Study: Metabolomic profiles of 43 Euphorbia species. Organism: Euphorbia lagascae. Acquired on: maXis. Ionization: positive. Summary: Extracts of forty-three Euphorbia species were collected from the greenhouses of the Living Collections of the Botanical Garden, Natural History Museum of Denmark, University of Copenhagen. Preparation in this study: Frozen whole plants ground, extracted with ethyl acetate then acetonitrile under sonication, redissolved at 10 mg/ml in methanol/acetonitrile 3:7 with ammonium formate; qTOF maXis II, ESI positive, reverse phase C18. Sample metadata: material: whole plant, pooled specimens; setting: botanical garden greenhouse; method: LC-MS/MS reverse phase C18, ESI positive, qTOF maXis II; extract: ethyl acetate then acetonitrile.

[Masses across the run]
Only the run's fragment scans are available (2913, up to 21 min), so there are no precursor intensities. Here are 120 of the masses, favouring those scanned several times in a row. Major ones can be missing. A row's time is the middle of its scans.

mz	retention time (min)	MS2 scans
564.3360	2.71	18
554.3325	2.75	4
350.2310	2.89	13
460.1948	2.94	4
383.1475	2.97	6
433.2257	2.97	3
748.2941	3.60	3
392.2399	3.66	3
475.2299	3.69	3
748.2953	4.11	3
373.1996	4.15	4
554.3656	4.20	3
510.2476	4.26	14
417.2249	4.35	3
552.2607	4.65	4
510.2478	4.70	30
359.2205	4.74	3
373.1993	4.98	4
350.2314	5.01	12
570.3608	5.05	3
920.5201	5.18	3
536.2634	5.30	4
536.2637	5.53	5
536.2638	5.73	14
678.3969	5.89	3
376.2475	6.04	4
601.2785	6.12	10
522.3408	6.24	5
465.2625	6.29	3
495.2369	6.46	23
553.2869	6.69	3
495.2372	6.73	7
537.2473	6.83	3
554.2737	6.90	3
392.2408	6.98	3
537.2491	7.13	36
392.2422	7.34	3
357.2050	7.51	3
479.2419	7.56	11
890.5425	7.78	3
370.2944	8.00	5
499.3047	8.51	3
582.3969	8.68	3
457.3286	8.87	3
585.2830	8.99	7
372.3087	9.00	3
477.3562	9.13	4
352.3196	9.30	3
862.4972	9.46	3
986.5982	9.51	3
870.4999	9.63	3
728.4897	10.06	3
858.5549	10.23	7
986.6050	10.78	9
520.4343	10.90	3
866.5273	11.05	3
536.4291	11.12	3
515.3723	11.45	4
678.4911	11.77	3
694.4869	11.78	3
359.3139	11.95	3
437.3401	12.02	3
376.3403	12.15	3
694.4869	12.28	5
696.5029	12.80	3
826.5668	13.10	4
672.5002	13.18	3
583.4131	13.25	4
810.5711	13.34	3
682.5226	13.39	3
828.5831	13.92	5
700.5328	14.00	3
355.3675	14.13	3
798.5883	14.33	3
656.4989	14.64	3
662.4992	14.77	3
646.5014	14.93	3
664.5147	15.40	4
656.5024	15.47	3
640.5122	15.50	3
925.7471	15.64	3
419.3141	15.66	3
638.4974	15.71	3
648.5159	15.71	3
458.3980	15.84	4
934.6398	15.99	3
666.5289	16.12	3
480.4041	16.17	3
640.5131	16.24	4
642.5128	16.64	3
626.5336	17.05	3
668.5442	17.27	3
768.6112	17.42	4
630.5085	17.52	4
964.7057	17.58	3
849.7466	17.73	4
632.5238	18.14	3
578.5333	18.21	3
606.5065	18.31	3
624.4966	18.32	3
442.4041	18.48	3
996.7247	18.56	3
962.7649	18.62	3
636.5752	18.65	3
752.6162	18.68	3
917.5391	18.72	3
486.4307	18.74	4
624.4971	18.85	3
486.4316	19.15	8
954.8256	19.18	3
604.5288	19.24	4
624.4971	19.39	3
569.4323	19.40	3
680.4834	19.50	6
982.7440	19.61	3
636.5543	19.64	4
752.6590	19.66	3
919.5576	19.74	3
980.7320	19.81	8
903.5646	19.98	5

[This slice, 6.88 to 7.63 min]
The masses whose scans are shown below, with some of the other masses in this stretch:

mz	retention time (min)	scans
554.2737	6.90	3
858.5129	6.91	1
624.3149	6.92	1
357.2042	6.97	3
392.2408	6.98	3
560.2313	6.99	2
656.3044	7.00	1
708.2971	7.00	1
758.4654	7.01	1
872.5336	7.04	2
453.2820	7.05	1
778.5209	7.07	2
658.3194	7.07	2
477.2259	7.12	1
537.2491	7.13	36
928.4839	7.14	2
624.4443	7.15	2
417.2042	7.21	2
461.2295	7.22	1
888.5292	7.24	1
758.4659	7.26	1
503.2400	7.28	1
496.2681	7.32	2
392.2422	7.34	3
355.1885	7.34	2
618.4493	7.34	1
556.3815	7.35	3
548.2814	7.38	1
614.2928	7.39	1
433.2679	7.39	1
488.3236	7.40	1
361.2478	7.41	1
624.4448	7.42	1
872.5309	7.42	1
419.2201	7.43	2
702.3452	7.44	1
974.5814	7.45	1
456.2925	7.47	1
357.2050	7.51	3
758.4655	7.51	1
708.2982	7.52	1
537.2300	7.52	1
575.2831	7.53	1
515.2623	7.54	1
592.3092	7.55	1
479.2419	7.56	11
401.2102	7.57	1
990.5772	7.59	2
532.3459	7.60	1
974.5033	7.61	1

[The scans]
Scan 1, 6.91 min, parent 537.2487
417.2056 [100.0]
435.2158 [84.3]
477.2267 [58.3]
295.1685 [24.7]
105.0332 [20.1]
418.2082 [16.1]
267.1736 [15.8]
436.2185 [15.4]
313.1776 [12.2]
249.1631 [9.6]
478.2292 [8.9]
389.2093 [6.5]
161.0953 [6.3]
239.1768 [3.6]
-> Tentative composition C31H37O8+. A better scan would help confirm this.

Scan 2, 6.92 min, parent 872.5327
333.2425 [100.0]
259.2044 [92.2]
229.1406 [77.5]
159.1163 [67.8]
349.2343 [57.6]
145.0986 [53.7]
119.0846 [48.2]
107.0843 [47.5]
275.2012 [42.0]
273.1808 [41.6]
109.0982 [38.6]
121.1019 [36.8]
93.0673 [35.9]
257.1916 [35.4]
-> Low-mass fragments fit 159.1163 C12H15+, 119.0846 C9H11+, 107.0843 C8H11+.

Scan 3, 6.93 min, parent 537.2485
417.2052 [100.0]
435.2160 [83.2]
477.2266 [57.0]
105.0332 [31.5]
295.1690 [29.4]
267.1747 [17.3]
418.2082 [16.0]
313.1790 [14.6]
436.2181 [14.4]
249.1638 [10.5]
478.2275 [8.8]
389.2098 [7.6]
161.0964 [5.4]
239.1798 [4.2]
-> Tentative composition C31H37O8+. A better scan would help confirm this.

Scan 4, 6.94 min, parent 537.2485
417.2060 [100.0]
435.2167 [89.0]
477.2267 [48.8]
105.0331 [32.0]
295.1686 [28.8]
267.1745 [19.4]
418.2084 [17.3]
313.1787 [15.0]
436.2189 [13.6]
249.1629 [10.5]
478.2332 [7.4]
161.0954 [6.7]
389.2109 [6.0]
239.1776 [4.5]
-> Tentative composition C31H37O8+. A better scan would help confirm this.

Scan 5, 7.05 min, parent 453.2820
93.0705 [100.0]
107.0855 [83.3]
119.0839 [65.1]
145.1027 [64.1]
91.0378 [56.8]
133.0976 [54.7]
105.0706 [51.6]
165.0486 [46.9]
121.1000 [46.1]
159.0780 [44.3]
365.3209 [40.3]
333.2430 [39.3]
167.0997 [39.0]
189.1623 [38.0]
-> Tentative composition C25H41O7+.

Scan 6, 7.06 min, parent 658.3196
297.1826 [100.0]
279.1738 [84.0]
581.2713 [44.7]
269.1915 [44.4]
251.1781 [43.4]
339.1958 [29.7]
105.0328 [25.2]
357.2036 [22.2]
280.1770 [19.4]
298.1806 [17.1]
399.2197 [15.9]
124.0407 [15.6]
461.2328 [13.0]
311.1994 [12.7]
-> Ion formula C35H48NO11+; adduct and structure open. Confidence 0.98.
Peak formulas, by exact mass: 581.2713: C33H41O9+ loss of C2H7NO2; 461.2328: C22H37O10+ loss of C13H11NO; 399.2197: C17H35O10+; 357.2036: C22H29O4+; 339.1958: C25H25N+•; 311.1994: C21H27O2+; 297.1826: C20H25O2+; 251.1781: C19H23+; 105.0328: C7H5O+

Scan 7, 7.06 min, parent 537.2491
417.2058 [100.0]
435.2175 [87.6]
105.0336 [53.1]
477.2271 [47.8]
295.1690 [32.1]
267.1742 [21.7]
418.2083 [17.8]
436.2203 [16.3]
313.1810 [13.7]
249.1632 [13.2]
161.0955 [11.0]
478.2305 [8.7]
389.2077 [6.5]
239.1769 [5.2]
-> Mass differences fit C2H4O2 to 477.2271. Ranked ion formulas (unconfirmed): C28H41O8S+, score 0.19.

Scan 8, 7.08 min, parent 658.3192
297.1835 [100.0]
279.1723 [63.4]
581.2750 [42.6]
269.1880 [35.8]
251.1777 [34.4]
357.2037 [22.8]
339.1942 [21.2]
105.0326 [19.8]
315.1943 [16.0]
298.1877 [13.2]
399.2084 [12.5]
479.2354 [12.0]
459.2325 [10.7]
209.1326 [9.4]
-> Ion C35H48NO11+, likely [M+NH4]+ of C35H44O11; structure open. Confidence 0.96.
Peak formulas, by exact mass: 459.2325: C26H35O7+ loss of C9H13NO4; 357.2037: C22H29O4+; 339.1942: C22H27O3+; 315.1943: C20H27O3+; 297.1835: C20H25O2+; 279.1723: C20H23O+; 269.1880: C19H25O+; 251.1777: C19H23+; 105.0326: C7H5O+

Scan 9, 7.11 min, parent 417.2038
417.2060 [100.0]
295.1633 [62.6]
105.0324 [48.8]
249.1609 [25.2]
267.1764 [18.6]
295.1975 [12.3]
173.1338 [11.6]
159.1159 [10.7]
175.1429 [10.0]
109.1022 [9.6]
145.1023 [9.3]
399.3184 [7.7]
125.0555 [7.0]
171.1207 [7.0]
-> Low-mass fragments fit 159.1159 C12H15+. Ranked ion formulas (unconfirmed): C19H33N2O6S+, score 0.13.

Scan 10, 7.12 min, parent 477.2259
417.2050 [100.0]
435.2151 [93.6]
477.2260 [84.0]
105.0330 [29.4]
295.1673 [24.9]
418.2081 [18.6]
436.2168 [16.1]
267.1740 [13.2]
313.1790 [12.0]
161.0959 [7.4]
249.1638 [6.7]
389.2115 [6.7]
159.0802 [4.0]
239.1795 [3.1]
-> Tentative composition C29H33O6+. May be an in-source fragment. Confidence 0.77.
Peak formulas, by exact mass: 477.2260: C29H33O6+ precursor; 435.2151: C27H31O5+ loss of C2H2O; 417.2050: C27H29O4+ loss of C2H4O2; 313.1790: C20H25O3+ loss of C9H8O3; 295.1673: C20H23O2+ loss of C9H10O4; 105.0330: C7H5O+

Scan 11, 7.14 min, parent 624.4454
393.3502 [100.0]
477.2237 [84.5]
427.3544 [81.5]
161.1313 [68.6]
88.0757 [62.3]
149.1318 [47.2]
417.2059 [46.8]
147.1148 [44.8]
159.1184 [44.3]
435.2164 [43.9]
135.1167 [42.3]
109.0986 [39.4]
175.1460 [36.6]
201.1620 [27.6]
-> Ion formula C35H62NO8+; adduct and structure open. Confidence 0.98.
Peak formulas, by exact mass: 427.3544: C29H47O2+ loss of C6H15NO6; 201.1620: C15H21+; 175.1460: C13H19+

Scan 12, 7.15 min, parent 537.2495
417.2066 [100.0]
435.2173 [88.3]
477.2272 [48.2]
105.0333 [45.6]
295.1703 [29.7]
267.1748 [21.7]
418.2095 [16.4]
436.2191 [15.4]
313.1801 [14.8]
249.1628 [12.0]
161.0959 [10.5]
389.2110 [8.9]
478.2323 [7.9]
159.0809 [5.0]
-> Mass differences fit C2H4O2 to 477.2272.

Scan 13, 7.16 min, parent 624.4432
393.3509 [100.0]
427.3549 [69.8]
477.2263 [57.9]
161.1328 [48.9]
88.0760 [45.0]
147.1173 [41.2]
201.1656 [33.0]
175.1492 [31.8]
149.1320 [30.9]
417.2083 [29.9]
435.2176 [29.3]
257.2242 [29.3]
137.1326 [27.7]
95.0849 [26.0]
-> Ion formula C35H62NO8+; adduct and structure open.

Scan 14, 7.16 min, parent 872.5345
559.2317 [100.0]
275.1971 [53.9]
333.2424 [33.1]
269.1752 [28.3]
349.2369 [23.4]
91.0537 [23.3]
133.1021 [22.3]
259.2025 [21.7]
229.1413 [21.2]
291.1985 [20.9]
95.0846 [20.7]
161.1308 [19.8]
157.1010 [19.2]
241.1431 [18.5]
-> Tentative composition C45H78NO15+. Confidence 0.54.
Peak formulas, by exact mass: 559.2317: C26H39O13+; 349.2369: C24H31NO+•; 333.2424: C24H31N+•; 275.1971: C18H27O2+; 269.1752: C18H23NO+•; 259.2025: C18H27O+; 241.1431: C16H19NO+•; 229.1413: C12H21O4+; 95.0846: C7H11+; 91.0537: C7H7+

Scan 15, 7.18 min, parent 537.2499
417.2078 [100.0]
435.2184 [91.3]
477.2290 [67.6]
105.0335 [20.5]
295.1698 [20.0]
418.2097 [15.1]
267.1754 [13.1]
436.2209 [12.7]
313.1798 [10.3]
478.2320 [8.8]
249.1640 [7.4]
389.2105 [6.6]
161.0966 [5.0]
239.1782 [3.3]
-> Ranked ion formulas (unconfirmed): C28H41O8S+, score 0.19.

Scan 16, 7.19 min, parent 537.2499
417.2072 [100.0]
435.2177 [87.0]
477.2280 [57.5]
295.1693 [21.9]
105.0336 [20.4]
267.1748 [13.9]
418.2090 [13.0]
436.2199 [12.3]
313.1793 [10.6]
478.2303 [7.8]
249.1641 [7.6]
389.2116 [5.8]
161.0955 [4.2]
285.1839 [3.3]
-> Mass differences fit C2H4O2 to 477.2280.

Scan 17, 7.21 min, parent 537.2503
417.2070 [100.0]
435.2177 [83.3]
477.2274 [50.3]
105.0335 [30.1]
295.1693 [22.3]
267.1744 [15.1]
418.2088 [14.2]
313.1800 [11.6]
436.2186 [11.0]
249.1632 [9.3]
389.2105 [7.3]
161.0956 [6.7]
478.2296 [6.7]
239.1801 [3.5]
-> Mass differences fit C2H4O2 to 477.2274. Ranked ion formulas (unconfirmed): C28H41O8S+, score 0.22.

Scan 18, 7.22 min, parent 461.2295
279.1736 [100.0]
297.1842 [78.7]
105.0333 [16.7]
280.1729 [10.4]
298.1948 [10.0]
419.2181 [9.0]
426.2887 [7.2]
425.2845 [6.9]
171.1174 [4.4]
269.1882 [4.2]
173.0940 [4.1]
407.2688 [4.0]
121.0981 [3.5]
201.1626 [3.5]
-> Tentative composition C29H33O5+. Confidence 0.81. Likely class: Prenol lipids.
Peak formulas, by exact mass: 419.2181: C27H31O4+ loss of C2H2O; 297.1842: C20H25O2+ loss of C9H8O3; 279.1736: C20H23O+ loss of C9H10O4; 269.1882: C19H25O+ loss of C10H8O4; 173.0940: C12H13O+; 105.0333: C7H5O+

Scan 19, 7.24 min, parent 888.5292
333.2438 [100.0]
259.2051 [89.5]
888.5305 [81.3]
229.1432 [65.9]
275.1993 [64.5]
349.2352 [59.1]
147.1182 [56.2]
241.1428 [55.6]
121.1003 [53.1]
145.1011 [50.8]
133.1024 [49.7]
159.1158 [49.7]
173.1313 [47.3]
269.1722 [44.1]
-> Low-mass fragments fit 173.1313 C13H17+, 159.1158 C12H15+.

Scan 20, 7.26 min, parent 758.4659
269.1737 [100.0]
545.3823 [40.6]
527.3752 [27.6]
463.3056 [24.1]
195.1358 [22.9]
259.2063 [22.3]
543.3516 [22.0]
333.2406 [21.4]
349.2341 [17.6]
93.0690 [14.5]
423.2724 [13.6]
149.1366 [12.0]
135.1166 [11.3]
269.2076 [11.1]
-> Low-mass fragments fit 93.0690 C7H9+.

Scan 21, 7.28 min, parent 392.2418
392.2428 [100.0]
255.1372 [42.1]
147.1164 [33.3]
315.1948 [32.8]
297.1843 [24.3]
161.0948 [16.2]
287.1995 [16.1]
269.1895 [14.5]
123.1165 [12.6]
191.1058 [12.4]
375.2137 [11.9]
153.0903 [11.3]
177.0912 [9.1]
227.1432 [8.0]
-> Mass differences fit NH3 to 375.2137. Low-mass fragments fit 123.1165 C9H15+.

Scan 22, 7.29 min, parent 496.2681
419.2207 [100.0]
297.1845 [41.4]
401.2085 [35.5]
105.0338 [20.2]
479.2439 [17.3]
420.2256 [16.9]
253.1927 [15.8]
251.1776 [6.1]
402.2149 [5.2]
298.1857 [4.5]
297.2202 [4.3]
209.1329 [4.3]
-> Ion C29H38NO6+, likely [M+NH4]+ of C29H34O6; structure open. Confidence 0.95.
Peak formulas, by exact mass: 419.2207: C27H31O4+ loss of C2H7NO2; 401.2085: C27H29O3+; 297.2202: C21H29O+ loss of C8H9NO5; 253.1927: C19H25+; 251.1776: C19H23+

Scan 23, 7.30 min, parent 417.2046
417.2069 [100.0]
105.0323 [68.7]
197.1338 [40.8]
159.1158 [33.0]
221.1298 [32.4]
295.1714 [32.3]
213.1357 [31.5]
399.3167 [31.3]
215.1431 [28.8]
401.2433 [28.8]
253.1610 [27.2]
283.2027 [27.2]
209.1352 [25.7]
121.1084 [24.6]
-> Low-mass fragments fit 159.1158 C12H15+.

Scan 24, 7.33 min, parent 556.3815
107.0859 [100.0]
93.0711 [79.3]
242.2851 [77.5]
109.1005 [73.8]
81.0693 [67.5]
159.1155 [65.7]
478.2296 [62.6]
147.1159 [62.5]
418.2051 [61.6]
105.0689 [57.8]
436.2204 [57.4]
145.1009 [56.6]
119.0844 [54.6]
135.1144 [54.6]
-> Low-mass fragments fit 159.1155 C12H15+, 145.1009 C11H13+, 119.0844 C9H11+, 109.1005 C8H13+, 105.0689 C8H9+, 81.0693 C6H9+.

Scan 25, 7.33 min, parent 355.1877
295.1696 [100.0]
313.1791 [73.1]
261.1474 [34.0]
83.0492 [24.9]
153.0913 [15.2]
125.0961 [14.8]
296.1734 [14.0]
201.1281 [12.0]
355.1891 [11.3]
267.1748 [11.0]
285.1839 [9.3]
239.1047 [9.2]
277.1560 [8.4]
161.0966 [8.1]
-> Tentative composition C22H27O4+. Another ion of the same compound would help confirm this.

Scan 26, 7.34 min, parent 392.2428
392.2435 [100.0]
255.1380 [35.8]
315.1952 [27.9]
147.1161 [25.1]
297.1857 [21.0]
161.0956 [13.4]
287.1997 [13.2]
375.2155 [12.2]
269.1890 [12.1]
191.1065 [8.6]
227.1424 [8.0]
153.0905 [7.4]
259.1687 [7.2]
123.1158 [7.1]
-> Mass differences fit NH3 to 375.2155. Low-mass fragments fit 153.0905 C9H13O2+, 123.1158 C9H15+.

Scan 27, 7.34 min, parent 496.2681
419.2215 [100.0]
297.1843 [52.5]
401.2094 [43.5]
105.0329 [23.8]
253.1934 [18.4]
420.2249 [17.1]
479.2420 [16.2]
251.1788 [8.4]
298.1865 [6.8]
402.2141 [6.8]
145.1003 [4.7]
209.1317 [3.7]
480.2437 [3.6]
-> Ion C29H38NO6+, likely [M+NH4]+ of C29H34O6; structure open. Confidence 0.95.
Peak formulas, by exact mass: 401.2094: C27H29O3+; 297.1843: C20H25O2+ loss of C9H13NO4; 253.1934: C19H25+; 251.1788: C19H23+; 145.1003: C11H13+; 105.0329: C7H5O+

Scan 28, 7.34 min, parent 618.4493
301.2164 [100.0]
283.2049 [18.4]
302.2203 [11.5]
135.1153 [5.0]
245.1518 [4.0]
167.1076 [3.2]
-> Tentative composition C40H60NO4+.

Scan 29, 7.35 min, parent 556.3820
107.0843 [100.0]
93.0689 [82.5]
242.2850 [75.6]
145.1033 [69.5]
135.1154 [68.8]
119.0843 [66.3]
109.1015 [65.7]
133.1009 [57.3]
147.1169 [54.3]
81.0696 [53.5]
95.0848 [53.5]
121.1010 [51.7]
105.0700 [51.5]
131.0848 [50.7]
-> Low-mass fragments fit 131.0848 C10H11+, 119.0843 C9H11+, 107.0843 C8H11+, 95.0848 C7H11+, 93.0689 C7H9+, 81.0696 C6H9+.

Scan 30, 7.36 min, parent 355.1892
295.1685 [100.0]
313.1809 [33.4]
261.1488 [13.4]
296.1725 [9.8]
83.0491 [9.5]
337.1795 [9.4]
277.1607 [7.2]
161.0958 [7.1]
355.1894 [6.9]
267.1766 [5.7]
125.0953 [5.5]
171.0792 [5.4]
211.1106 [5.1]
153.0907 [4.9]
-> Ion formula C22H27O4+; adduct and structure open. Another ion of the same compound would help confirm this. Confidence 0.98.
Peak formulas, by exact mass: 355.1894: C22H27O4+ precursor; 295.1685: C20H23O2+ loss of C2H4O2; 211.1106: C15H15O+ loss of C7H12O3; 171.0792: C12H11O+ loss of C10H16O3; 161.0958: C11H13O+ loss of C11H14O3; 153.0907: C9H13O2+; 125.0953: C8H13O+; 83.0491: C5H7O+

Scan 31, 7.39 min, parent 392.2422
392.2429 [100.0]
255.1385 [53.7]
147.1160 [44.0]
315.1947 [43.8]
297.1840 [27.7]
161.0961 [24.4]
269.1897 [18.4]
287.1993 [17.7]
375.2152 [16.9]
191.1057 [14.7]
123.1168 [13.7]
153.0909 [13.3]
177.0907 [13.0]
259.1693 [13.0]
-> Mass differences fit NH3 to 375.2152.

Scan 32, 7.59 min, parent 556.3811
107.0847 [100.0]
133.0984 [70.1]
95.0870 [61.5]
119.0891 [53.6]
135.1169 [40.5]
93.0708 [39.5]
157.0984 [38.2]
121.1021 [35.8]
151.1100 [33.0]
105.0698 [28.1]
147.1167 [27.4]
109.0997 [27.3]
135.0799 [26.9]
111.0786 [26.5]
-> Low-mass fragments fit 135.0799 C9H11O+, 109.0997 C8H13+, 107.0847 C8H11+, 105.0698 C8H9+.

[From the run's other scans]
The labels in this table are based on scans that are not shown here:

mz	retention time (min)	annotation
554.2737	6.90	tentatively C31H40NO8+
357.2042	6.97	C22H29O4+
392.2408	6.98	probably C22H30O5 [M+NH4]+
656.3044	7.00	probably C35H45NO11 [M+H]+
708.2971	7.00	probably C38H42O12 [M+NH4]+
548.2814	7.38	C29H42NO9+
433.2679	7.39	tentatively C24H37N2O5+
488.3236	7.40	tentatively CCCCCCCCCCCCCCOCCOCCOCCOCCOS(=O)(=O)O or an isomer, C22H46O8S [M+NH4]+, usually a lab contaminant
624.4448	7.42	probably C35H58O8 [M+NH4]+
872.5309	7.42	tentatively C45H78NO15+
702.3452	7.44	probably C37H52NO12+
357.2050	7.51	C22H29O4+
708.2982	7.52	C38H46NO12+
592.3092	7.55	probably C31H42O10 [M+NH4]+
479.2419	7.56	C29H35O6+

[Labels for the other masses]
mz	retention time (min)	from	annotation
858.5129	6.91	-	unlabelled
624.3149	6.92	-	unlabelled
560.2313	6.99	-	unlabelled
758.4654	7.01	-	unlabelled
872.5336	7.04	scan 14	tentatively C45H78NO15+
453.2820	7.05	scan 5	tentatively C25H41O7+
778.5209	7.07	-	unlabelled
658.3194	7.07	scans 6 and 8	probably C35H44O11 [M+NH4]+
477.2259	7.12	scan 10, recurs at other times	tentatively C29H33O6+ (perhaps background, or a peak's tail)
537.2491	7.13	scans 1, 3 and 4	tentatively C31H37O8+
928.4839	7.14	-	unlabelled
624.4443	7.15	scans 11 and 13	C35H62NO8+
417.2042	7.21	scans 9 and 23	unlabelled
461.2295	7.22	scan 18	tentatively C29H33O5+
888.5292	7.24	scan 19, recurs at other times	unlabelled (perhaps background, or a peak's tail)
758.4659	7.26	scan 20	unlabelled
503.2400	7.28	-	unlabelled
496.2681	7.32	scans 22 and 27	probably C29H34O6 [M+NH4]+
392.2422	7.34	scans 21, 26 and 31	unlabelled
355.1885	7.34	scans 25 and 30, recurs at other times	tentatively C22H27O4+ (perhaps background, or a peak's tail)
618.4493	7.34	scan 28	tentatively C40H60NO4+
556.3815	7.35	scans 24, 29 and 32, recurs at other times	unlabelled (perhaps background, or a peak's tail)
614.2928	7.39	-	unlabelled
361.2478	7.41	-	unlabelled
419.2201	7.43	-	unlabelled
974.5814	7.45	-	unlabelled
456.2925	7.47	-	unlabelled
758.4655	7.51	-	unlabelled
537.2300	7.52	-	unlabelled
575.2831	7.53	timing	probably [M+H]+ of the molecule that gives 592.3092 (C31H42O10)
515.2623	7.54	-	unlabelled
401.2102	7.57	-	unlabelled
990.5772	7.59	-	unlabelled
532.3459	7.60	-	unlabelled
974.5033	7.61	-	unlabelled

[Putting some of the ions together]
- At 7.55 min, 2 masses probably come from one molecule, C31H42O10: 592.3092 [M+NH4]+ and 575.2831 [M+H]+.